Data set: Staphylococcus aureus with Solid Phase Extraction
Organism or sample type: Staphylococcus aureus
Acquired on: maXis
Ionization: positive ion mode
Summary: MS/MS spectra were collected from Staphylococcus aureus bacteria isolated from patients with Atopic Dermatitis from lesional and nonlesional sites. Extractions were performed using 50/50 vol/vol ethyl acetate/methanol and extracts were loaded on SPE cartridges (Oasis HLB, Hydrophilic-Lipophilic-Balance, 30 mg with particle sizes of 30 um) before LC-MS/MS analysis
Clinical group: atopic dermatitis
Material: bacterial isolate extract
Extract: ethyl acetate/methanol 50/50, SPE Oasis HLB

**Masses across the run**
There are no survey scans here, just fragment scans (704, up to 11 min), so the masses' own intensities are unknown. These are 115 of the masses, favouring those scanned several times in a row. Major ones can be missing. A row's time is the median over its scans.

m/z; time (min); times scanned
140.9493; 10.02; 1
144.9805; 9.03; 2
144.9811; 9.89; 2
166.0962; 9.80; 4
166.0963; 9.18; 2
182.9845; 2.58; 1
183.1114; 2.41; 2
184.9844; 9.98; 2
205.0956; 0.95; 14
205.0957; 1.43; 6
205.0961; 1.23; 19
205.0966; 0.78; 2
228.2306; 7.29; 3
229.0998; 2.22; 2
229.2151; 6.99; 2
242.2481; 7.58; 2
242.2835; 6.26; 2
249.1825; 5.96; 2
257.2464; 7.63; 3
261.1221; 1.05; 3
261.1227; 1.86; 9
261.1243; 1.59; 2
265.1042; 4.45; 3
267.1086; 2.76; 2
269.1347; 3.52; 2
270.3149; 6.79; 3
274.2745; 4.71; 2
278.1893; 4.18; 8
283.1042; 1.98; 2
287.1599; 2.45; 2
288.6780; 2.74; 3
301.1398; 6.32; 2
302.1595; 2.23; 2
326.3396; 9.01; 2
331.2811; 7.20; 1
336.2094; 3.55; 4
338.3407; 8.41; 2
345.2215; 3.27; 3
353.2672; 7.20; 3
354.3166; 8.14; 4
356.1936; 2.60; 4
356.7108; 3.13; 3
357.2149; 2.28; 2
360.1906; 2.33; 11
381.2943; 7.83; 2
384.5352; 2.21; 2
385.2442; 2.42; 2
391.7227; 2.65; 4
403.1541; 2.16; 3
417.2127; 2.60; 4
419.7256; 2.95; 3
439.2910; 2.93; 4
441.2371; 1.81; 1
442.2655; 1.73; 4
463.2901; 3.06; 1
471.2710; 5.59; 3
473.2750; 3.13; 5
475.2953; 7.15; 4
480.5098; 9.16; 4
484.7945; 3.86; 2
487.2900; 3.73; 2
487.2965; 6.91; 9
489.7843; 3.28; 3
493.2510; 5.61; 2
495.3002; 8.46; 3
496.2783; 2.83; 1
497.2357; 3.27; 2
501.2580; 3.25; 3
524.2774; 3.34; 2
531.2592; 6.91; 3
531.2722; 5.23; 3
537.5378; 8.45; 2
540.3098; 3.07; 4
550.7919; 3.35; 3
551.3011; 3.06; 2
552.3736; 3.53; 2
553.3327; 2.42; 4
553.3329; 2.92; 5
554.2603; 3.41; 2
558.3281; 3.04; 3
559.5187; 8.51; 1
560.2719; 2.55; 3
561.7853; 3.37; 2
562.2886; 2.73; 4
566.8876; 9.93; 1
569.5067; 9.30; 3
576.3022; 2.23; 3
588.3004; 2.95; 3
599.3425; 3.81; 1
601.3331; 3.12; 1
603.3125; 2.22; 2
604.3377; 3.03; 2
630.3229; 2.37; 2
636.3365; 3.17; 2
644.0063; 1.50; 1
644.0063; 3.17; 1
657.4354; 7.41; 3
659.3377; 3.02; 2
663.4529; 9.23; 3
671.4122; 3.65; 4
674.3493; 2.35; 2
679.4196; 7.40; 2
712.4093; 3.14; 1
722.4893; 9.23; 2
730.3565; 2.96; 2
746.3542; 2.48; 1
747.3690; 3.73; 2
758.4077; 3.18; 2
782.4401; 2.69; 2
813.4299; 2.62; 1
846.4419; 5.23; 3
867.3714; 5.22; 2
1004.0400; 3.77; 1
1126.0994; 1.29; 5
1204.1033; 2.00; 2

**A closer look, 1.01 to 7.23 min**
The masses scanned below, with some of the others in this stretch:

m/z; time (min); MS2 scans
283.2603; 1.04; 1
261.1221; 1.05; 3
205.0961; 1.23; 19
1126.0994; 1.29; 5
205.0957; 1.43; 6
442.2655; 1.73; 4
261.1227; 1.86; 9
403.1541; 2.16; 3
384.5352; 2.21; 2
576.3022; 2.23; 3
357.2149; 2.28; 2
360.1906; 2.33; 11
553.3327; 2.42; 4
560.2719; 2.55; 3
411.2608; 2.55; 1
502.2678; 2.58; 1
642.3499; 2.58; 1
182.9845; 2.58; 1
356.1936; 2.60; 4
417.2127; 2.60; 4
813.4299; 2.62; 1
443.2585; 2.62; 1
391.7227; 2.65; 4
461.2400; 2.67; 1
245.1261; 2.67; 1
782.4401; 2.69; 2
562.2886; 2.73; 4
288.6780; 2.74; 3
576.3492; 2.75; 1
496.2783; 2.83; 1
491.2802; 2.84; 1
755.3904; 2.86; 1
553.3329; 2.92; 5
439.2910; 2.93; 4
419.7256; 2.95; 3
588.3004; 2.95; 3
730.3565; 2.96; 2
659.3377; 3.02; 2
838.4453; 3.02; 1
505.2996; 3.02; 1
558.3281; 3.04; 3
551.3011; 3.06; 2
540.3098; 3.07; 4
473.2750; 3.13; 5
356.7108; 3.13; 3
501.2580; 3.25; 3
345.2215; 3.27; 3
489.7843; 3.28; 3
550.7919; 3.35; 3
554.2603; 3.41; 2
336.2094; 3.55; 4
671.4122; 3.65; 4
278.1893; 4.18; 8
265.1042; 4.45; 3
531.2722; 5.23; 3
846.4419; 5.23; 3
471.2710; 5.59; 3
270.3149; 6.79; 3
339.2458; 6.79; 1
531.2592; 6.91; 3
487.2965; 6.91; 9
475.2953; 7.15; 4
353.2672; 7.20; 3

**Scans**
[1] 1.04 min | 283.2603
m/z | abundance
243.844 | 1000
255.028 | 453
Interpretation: Best ion formula, uncertain: C18H35O2+. A better scan would help confirm this.

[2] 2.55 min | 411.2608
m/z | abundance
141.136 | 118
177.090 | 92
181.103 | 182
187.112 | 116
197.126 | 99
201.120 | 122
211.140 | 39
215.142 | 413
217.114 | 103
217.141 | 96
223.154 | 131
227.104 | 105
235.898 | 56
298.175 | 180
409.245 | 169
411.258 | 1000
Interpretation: C20H35N4O5+; most likely C20H34N4O5 as [M+H]+. No structure assigned. A better scan would help confirm this.
Fragment ions: 177.090: C11H13O2+; 187.112: C13H15O+; 197.126: C10H17N2O2+; 211.140: C6H19N4O4+; 215.142: C15H19O+; 227.104: C10H15N2O4+; 298.175: C14H24N3O4+; 411.258: C20H35N4O5+ (precursor)

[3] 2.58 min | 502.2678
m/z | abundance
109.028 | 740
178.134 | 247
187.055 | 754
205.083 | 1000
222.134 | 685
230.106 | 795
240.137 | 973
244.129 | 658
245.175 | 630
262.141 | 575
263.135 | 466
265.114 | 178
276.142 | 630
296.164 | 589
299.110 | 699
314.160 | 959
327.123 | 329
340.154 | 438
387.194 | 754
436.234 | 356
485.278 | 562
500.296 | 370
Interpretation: Best ion formula, uncertain: C22H40N5O6S+. Another ion of the same compound would help confirm this.
Fragment ions: 109.028: C6H5O2+; 178.134: C10H16N3+; 230.106: C8H16N5OS+; 244.129: C10H18N3O4+; 263.135: C9H19N4O5+; 327.123: C16H23O5S+; 387.194: C18H31N2O5S+; 436.234: C21H34N5O3S+

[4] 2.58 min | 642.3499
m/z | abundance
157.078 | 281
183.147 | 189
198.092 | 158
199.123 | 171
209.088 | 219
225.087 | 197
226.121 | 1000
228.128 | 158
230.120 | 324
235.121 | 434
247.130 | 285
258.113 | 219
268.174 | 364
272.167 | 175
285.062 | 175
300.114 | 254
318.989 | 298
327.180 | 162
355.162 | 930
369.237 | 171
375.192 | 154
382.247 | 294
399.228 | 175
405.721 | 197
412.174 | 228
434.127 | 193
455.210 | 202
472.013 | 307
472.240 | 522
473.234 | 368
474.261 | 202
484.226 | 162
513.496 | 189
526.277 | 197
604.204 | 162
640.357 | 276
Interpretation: Best ion formula, uncertain: C28H48N7O10+. A better scan would help confirm this.
Fragment ions: 183.147: C10H19N2O+; 199.123: C13H15N2+; 209.088: C5H13N4O5+; 226.121: C15H16NO+; 235.121: C16H15N2+; 434.127: C13H20N7O10+

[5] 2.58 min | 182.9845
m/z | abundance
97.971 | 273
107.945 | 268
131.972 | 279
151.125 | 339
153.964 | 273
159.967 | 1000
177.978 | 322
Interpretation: Likely inorganic or metal-containing ion.

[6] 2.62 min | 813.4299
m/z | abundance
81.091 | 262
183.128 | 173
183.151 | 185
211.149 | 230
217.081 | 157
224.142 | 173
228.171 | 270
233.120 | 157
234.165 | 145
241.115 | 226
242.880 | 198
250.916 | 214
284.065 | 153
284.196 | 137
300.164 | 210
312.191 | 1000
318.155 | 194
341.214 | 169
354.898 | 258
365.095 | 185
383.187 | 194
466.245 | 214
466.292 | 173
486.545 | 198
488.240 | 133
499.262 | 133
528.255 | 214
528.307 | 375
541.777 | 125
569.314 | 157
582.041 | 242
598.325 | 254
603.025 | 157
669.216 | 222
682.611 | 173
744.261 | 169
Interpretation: C36H61N8O13+; most likely C36H60N8O13 as [M+H]+. No structure assigned. A better scan would help confirm this.
Fragment ions: 224.142: C16H18N+; 228.171: C11H22N3O2+; 234.165: C7H20N7O2+; 284.196: C14H26N3O3+

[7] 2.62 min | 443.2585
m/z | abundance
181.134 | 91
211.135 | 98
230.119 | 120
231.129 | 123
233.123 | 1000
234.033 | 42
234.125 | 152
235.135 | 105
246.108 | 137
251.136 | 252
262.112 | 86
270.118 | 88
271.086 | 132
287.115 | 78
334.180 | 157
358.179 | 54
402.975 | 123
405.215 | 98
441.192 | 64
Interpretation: The ion is C22H36N4NaO4+. A better scan would help confirm this.
Fragment ions: 181.134: C10H17N2O+; 230.119: C14H16NO2+; 231.129: C8H20N2NaO4+; 246.108: C12H17NNaO3+; 270.118: C13H17N3NaO2+

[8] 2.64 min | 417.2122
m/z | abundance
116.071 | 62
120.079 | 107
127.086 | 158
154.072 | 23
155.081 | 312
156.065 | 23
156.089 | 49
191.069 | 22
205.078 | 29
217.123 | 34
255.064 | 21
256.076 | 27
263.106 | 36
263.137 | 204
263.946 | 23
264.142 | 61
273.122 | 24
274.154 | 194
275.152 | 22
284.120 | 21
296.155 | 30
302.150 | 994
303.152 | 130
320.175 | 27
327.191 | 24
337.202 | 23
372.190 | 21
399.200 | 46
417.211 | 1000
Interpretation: C21H29N4O5+; most likely C21H28N4O5 as [M+H]+. No structure assigned. A better scan would help confirm this.
Ranked candidates for C21H28N4O5 [M+H]+: NCC(=O)N1CCCC1C(=O)NC(Cc1ccccc1)C(=O)N1CCCC1C(=O)O (in silico) 14%; not listed 86%
Fragment ions: 116.071: C5H10NO2+; 120.079: C8H10N+; 127.086: C6H11N2O+; 155.081: C7H11N2O2+; 274.154: C15H20N3O2+; 302.150: C16H20N3O3+; 399.200: C21H27N4O4+; 417.211: C21H29N4O5+ (precursor)

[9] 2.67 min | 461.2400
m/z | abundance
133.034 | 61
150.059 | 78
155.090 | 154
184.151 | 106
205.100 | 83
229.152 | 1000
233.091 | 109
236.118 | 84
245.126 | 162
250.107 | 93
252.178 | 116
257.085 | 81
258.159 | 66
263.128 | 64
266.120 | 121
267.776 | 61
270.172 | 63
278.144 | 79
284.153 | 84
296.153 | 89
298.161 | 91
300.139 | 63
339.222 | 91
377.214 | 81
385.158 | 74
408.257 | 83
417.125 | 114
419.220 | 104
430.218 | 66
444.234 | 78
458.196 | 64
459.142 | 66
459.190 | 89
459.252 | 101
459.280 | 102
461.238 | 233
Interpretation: C20H37N4O6S+; most likely C20H36N4O6S as [M+H]+. No structure assigned. A better scan would help confirm this.
Ranked candidates for C20H36N4O6S [M+H]+: CCC(C)C(NC(=O)C1CCCN1C(=O)C(CCSC)NC(=O)C(N)C(C)O)C(=O)O (in silico) 10%; CSCCC(NC(=O)C(N)C(C)O)C(=O)N1CCCC1C(=O)NC(CC(C)C)C(=O)O (in silico) 5%; not listed 85%
Fragment ions: 150.059: C5H12NO2S+; 155.090: C6H11N4O+; 229.152: C11H21N2O3+; 233.091: C12H13N2O3+; 236.118: C15H14N3+; 250.107: C13H16NO4+; 266.120: C14H20NO2S+; 284.153: C11H26NO5S+; 296.153: C12H26NO5S+; 377.214: C19H29N4O4+; 419.220: C19H35N2O6S+; 461.238: C20H37N4O6S+ (precursor)

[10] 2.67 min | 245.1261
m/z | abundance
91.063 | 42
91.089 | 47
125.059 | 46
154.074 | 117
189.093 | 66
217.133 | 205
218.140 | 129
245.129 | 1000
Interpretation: Best ion formula, uncertain: C14H17N2O2+. A better scan would help confirm this.
Ranked candidates for C14H16N2O2 [M+H]+: cyclo(L-Phe-D-Pro), O=C1NC(Cc2ccccc2)C(=O)N2CCCC12 24%; not listed 76%
Fragment ions: 125.059: C7H9O2+; 217.133: C13H17N2O+; 245.129: C14H17N2O2+ (precursor)

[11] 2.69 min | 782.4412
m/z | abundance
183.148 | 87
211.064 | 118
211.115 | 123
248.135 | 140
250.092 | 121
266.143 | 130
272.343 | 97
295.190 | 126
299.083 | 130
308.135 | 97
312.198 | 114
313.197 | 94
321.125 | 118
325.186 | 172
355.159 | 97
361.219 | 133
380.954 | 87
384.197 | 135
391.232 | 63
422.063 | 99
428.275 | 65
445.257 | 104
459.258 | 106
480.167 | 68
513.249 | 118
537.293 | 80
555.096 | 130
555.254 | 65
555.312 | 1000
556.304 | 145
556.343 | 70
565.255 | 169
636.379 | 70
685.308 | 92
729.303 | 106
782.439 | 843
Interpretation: [M+H]+ of C35H59N9O11; a weak lead is CCC(C)C(NC(=O)C(N)CC(N)=O)C(=O)N1CCCC1C(=O)N1CCCC1C(=O)NC(CC(C)C)C(=O)NC(C(=O)NC(CCC(N)=O)C(=O)O)C(C)O or something close to it. Likely class: Polypeptides. A better scan would help confirm this.
Ranked candidates for C35H59N9O11 [M+H]+: CCC(C)C(NC(=O)C(N)CC(N)=O)C(=O)N1CCCC1C(=O)N1CCCC1C(=O)NC(CC(C)C)C(=O)NC(C(=O)NC(CCC(N)=O)C(=O)O)C(C)O 21%; not listed 79%
Fragment ions: 183.148: C10H19N2O+; 782.439: C35H60N9O11+ (precursor)

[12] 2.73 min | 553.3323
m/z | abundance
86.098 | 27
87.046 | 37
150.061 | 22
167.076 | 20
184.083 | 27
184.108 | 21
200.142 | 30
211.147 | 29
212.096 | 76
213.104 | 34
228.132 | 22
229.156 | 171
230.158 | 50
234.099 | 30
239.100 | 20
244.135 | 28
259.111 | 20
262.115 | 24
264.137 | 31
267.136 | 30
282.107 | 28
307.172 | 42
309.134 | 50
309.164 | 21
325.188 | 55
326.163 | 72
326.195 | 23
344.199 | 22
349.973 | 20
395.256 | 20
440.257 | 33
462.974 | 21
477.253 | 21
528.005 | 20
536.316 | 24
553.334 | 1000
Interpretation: C26H45N6O7+; most likely C26H44N6O7 as [M+H]+. No structure assigned. A better scan would help confirm this.
Fragment ions: 184.108: C8H14N3O2+; 200.142: C14H18N+; 211.147: C16H19+; 213.104: C13H13N2O+; 244.135: C15H18NO2+; 259.111: C19H15O+; 264.137: C18H18NO+; 282.107: C12H16N3O5+; 309.134: C16H21O6+; 325.188: C15H25N4O4+; 326.163: C10H24N5O7+; 326.195: C17H28NO5+; 440.257: C25H34N3O4+; 553.334: C26H45N6O7+ (precursor)

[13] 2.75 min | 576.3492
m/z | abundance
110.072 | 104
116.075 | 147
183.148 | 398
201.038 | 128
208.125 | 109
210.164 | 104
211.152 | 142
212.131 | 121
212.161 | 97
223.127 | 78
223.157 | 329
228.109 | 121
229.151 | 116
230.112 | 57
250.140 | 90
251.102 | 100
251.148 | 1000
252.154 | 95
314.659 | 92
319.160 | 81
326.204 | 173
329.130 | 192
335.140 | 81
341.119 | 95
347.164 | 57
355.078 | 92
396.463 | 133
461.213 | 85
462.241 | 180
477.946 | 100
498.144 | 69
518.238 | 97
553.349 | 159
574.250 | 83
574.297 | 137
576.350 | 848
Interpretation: C28H46N7O6+; most likely C28H45N7O6 as [M+H]+. No structure assigned. A better scan would help confirm this.
Fragment ions: 110.072: C5H8N3+; 183.148: C10H19N2O+; 212.161: C8H18N7+; 228.109: C8H14N5O3+; 319.160: C12H23N4O6+; 341.119: C12H17N6O6+; 347.164: C12H23N6O6+; 461.213: C21H29N6O6+; 462.241: C21H32N7O5+; 576.350: C28H46N7O6+ (precursor)

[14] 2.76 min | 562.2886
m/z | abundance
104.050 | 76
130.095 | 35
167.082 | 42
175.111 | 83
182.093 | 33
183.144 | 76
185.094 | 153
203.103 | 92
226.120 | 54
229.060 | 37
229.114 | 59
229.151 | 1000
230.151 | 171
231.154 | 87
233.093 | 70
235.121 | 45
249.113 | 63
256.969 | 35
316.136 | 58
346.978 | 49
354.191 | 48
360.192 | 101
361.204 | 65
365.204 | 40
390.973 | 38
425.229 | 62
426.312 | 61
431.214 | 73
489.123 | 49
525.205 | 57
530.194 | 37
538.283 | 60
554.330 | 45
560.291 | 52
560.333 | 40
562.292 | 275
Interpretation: C24H44N5O8S+; most likely C24H43N5O8S as [M+H]+. No structure assigned. A better scan would help confirm this.
Fragment ions: 104.050: C7H6N+; 167.082: C8H11N2O2+; 175.111: C12H15O+; 203.103: C8H15N2O4+; 229.114: C5H17N4O6+; 316.136: C14H22NO7+; 562.292: C24H44N5O8S+ (precursor)

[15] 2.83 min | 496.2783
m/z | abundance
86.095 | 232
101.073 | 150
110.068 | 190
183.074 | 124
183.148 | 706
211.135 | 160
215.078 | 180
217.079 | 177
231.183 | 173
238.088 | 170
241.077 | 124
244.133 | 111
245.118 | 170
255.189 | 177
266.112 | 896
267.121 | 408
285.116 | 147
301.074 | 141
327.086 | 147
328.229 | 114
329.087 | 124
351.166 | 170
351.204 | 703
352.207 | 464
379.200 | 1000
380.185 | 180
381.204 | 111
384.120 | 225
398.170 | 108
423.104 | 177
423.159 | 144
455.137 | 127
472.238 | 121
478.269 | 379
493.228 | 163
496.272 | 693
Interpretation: Precursor loses H2O to 478.269. By mass alone: 86.095 C5H12N+. Possible markers: 86.095 (leucine or isoleucine immonium). No formula scored well. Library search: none.

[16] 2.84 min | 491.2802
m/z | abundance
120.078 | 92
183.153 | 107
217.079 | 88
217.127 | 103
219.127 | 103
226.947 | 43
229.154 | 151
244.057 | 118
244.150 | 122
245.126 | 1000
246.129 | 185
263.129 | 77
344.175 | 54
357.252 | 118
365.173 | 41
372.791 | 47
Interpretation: C25H39N4O6+; most likely C25H38N4O6 as [M+H]+. No structure assigned. A better scan would help confirm this.
Ranked candidates for C25H38N4O6 [M+H]+: tyrosyl-l-valyl-l-prolyl-l-leucine, CC(C)CC(NC(=O)C1CCCN1C(=O)C(NC(=O)C(N)Cc1ccc(O)cc1)C(C)C)C(=O)O 23%; CCC(C)C(NC(=O)C1CCCN1C(=O)C(NC(=O)C(N)Cc1ccc(O)cc1)C(C)C)C(=O)O (in silico) 5%; not listed 72%
Fragment ions: 217.127: C8H17N4O3+; 229.154: C11H21N2O3+; 245.126: C14H17N2O2+; 344.175: C22H22N3O+

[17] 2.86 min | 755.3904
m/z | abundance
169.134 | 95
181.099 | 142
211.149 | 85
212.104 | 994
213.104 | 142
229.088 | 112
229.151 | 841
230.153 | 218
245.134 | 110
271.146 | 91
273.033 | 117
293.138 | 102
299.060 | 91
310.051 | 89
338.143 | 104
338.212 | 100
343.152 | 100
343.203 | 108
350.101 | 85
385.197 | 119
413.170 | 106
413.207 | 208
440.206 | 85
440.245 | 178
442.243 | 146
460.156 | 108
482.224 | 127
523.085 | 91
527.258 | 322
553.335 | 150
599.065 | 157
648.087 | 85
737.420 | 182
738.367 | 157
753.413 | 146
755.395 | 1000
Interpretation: C33H55N8O12+; most likely C33H54N8O12 as [M+H]+. No structure assigned. A better scan would help confirm this.
Fragment ions: 169.134: C9H17N2O+; 181.099: C14H13+; 738.367: C33H52N7O12+; 755.395: C33H55N8O12+ (precursor)

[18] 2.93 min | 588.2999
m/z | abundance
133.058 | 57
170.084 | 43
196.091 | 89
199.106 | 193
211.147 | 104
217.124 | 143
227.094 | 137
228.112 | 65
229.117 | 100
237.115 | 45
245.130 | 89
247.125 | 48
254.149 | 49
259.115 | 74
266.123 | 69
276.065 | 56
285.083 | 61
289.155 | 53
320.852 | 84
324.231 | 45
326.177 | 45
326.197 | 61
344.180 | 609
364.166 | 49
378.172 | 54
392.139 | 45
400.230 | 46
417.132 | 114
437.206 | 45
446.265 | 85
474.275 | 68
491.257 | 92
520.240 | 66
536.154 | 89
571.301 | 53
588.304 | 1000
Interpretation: C29H42N5O8+; most likely C29H41N5O8 as [M+H]+. No structure assigned. A better scan would help confirm this.
Fragment ions: 196.091: C5H14N3O5+; 199.106: C9H15N2O3+; 211.147: C16H19+; 228.112: C13H14N3O+; 229.117: C10H17N2O4+; 237.115: C14H13N4+; 247.125: C17H15N2+; 254.149: C12H20N3O3+; 276.065: C17H10NO3+; 324.231: C22H30NO+; 417.132: C20H21N2O8+; 446.265: C24H36N3O5+; 520.240: C24H34N5O8+; 588.304: C29H42N5O8+ (precursor)

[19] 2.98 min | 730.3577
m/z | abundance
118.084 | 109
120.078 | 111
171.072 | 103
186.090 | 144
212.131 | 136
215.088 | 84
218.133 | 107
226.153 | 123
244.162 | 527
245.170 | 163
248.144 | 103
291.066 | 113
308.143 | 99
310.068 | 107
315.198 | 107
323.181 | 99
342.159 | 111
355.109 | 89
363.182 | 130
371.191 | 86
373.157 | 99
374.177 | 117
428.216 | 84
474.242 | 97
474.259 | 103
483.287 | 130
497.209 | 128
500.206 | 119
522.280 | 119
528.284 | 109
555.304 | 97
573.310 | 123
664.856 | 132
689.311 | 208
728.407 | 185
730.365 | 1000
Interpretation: C35H52N7O8S+; most likely C35H51N7O8S as [M+H]+. No structure assigned. Likely class: Polypeptides. A better scan would help confirm this.
Ranked candidates for C35H51N7O8S [M+H]+: CSCCC(NC(=O)C1CCC(=O)N1)C(=O)N1CCCC1C(=O)NC(Cc1ccccc1)C(=O)N1CCCC1C(=O)NC(CCCCN)C(=O)O (in silico) 20%; not listed 80%
Fragment ions: 186.090: C12H12NO+; 218.133: C9H20N3OS+; 226.153: C11H20N3O2+; 244.162: C11H22N3O3+; 730.365: C35H52N7O8S+ (precursor)

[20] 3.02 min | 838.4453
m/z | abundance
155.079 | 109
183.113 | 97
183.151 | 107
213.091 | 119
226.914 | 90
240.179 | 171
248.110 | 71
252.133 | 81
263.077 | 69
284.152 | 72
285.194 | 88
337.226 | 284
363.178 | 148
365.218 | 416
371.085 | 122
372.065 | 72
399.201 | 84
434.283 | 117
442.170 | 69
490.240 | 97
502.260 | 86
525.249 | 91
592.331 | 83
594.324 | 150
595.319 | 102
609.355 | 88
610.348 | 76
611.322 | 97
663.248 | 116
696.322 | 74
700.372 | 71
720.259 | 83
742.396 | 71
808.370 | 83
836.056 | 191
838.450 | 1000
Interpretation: C41H60N9O10+; most likely C41H59N9O10 as [M+H]+. No structure assigned. A better scan would help confirm this.
Ranked candidates for C41H59N9O10 [M+H]+: CCC(C)C(NC(=O)C1CCCN1C(=O)CNC(=O)C1CCCN1C(=O)C(Cc1ccccc1)NC(=O)C1CCCN1)C(=O)N1CCCC1C(=O)NC(CC(N)=O)C(=O)O 35%; CC(C)CC(NC(=O)C1CCCN1C(=O)CNC(=O)C1CCCN1C(=O)C(Cc1ccccc1)NC(=O)C1CCCN1)C(=O)N1CCCC1C(=O)NC(CC(N)=O)C(=O)O (in silico) 3%; not listed 62%
Fragment ions: 183.113: C9H15N2O2+; 838.450: C41H60N9O10+ (precursor)

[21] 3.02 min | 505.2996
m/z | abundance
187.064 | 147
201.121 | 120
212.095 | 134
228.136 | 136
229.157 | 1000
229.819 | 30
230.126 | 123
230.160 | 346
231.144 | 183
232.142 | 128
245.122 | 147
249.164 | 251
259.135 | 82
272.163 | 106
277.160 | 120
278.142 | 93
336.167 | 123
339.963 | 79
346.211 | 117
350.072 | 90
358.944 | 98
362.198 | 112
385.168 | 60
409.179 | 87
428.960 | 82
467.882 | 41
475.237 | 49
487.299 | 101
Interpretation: [M+H]+ of C26H40N4O6; a weak lead is CCC(C)C(NC(=O)C1CCCN1C(=O)C(NC(=O)C(N)Cc1ccc(O)cc1)C(C)CC)C(=O)O or something close to it. A better scan would help confirm this.
Ranked candidates for C26H40N4O6 [M+H]+: CCC(C)C(NC(=O)C1CCCN1C(=O)C(NC(=O)C(N)Cc1ccc(O)cc1)C(C)CC)C(=O)O 34%; CCC(C)C(NC(=O)C1CCCN1C(=O)C(CC(C)C)NC(=O)C(N)Cc1ccc(O)cc1)C(=O)O (in silico) 3%; not listed 63%
Fragment ions: 201.121: C9H17N2O3+; 229.157: C16H21O+; 231.144: C9H19N4O3+; 232.142: C13H18N3O+; 245.122: C9H17N4O4+; 249.164: C19H21+; 272.163: C17H22NO2+

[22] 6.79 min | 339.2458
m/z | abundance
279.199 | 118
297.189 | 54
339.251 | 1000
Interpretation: The ion is C18H36NaO4+. Another ion of the same compound would help confirm this.

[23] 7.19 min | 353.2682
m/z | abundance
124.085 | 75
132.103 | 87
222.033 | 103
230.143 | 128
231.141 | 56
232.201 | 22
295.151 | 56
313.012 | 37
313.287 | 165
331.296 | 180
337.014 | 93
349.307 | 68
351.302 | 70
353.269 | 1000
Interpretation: Best ion formula, uncertain: C19H38NaO4+. Another ion of the same compound would help confirm this.

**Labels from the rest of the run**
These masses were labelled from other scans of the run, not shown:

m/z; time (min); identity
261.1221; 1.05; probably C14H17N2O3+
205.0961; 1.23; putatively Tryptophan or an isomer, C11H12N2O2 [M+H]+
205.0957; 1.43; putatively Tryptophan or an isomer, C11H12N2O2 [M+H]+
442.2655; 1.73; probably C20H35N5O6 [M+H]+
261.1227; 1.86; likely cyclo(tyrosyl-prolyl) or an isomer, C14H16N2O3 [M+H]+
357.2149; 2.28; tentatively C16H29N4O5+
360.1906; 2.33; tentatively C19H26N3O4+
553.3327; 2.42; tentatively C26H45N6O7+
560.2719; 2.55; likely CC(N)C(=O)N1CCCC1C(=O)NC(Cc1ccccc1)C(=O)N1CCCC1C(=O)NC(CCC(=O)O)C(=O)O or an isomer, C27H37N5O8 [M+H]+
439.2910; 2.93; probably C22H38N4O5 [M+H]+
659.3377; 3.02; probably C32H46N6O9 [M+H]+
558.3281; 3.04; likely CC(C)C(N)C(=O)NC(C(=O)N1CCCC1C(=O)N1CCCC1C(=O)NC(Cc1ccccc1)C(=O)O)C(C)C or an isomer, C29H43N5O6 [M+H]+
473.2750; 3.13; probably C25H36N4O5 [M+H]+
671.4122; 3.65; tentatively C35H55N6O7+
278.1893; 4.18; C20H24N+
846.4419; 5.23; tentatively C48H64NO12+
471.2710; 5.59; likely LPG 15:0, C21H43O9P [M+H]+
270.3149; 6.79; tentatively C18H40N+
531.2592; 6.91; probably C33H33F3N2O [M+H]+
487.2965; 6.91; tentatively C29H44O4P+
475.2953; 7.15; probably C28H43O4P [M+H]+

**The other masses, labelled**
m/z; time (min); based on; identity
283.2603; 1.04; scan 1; tentatively C18H35O2+
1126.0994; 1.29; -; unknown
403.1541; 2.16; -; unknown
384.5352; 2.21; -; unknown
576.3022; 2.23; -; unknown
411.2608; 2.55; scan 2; probably C20H34N4O5 [M+H]+
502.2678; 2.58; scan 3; tentatively C22H40N5O6S+
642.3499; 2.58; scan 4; tentatively C28H48N7O10+
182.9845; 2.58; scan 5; probably an inorganic or metal-containing ion
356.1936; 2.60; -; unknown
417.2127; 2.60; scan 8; probably C21H28N4O5 [M+H]+
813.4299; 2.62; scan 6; probably C36H60N8O13 [M+H]+
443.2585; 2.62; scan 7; probably C22H36N4NaO4+
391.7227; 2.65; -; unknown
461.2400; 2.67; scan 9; probably C20H36N4O6S [M+H]+
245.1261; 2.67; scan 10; tentatively C14H17N2O2+
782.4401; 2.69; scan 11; tentatively CCC(C)C(NC(=O)C(N)CC(N)=O)C(=O)N1CCCC1C(=O)N1CCCC1C(=O)NC(CC(C)C)C(=O)NC(C(=O)NC(CCC(N)=O)C(=O)O)C(C)O or an isomer, C35H59N9O11 [M+H]+
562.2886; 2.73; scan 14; probably C24H43N5O8S [M+H]+
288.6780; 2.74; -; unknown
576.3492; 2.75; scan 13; probably C28H45N7O6 [M+H]+
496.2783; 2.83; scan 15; unknown
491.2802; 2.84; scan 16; probably C25H38N4O6 [M+H]+
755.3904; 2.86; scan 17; probably C33H54N8O12 [M+H]+
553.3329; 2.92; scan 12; probably C26H44N6O7 [M+H]+
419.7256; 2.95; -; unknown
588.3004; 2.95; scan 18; probably C29H41N5O8 [M+H]+
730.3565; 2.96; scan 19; probably C35H51N7O8S [M+H]+
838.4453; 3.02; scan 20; probably C41H59N9O10 [M+H]+
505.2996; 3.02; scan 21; tentatively CCC(C)C(NC(=O)C1CCCN1C(=O)C(NC(=O)C(N)Cc1ccc(O)cc1)C(C)CC)C(=O)O or an isomer, C26H40N4O6 [M+H]+
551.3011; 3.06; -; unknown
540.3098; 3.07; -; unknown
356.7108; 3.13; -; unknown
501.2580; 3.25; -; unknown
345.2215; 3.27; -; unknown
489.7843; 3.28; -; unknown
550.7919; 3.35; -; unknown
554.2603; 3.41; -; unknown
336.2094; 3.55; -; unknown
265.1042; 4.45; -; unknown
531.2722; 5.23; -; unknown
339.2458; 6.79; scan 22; probably C18H36NaO4+
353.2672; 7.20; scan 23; tentatively C19H38NaO4+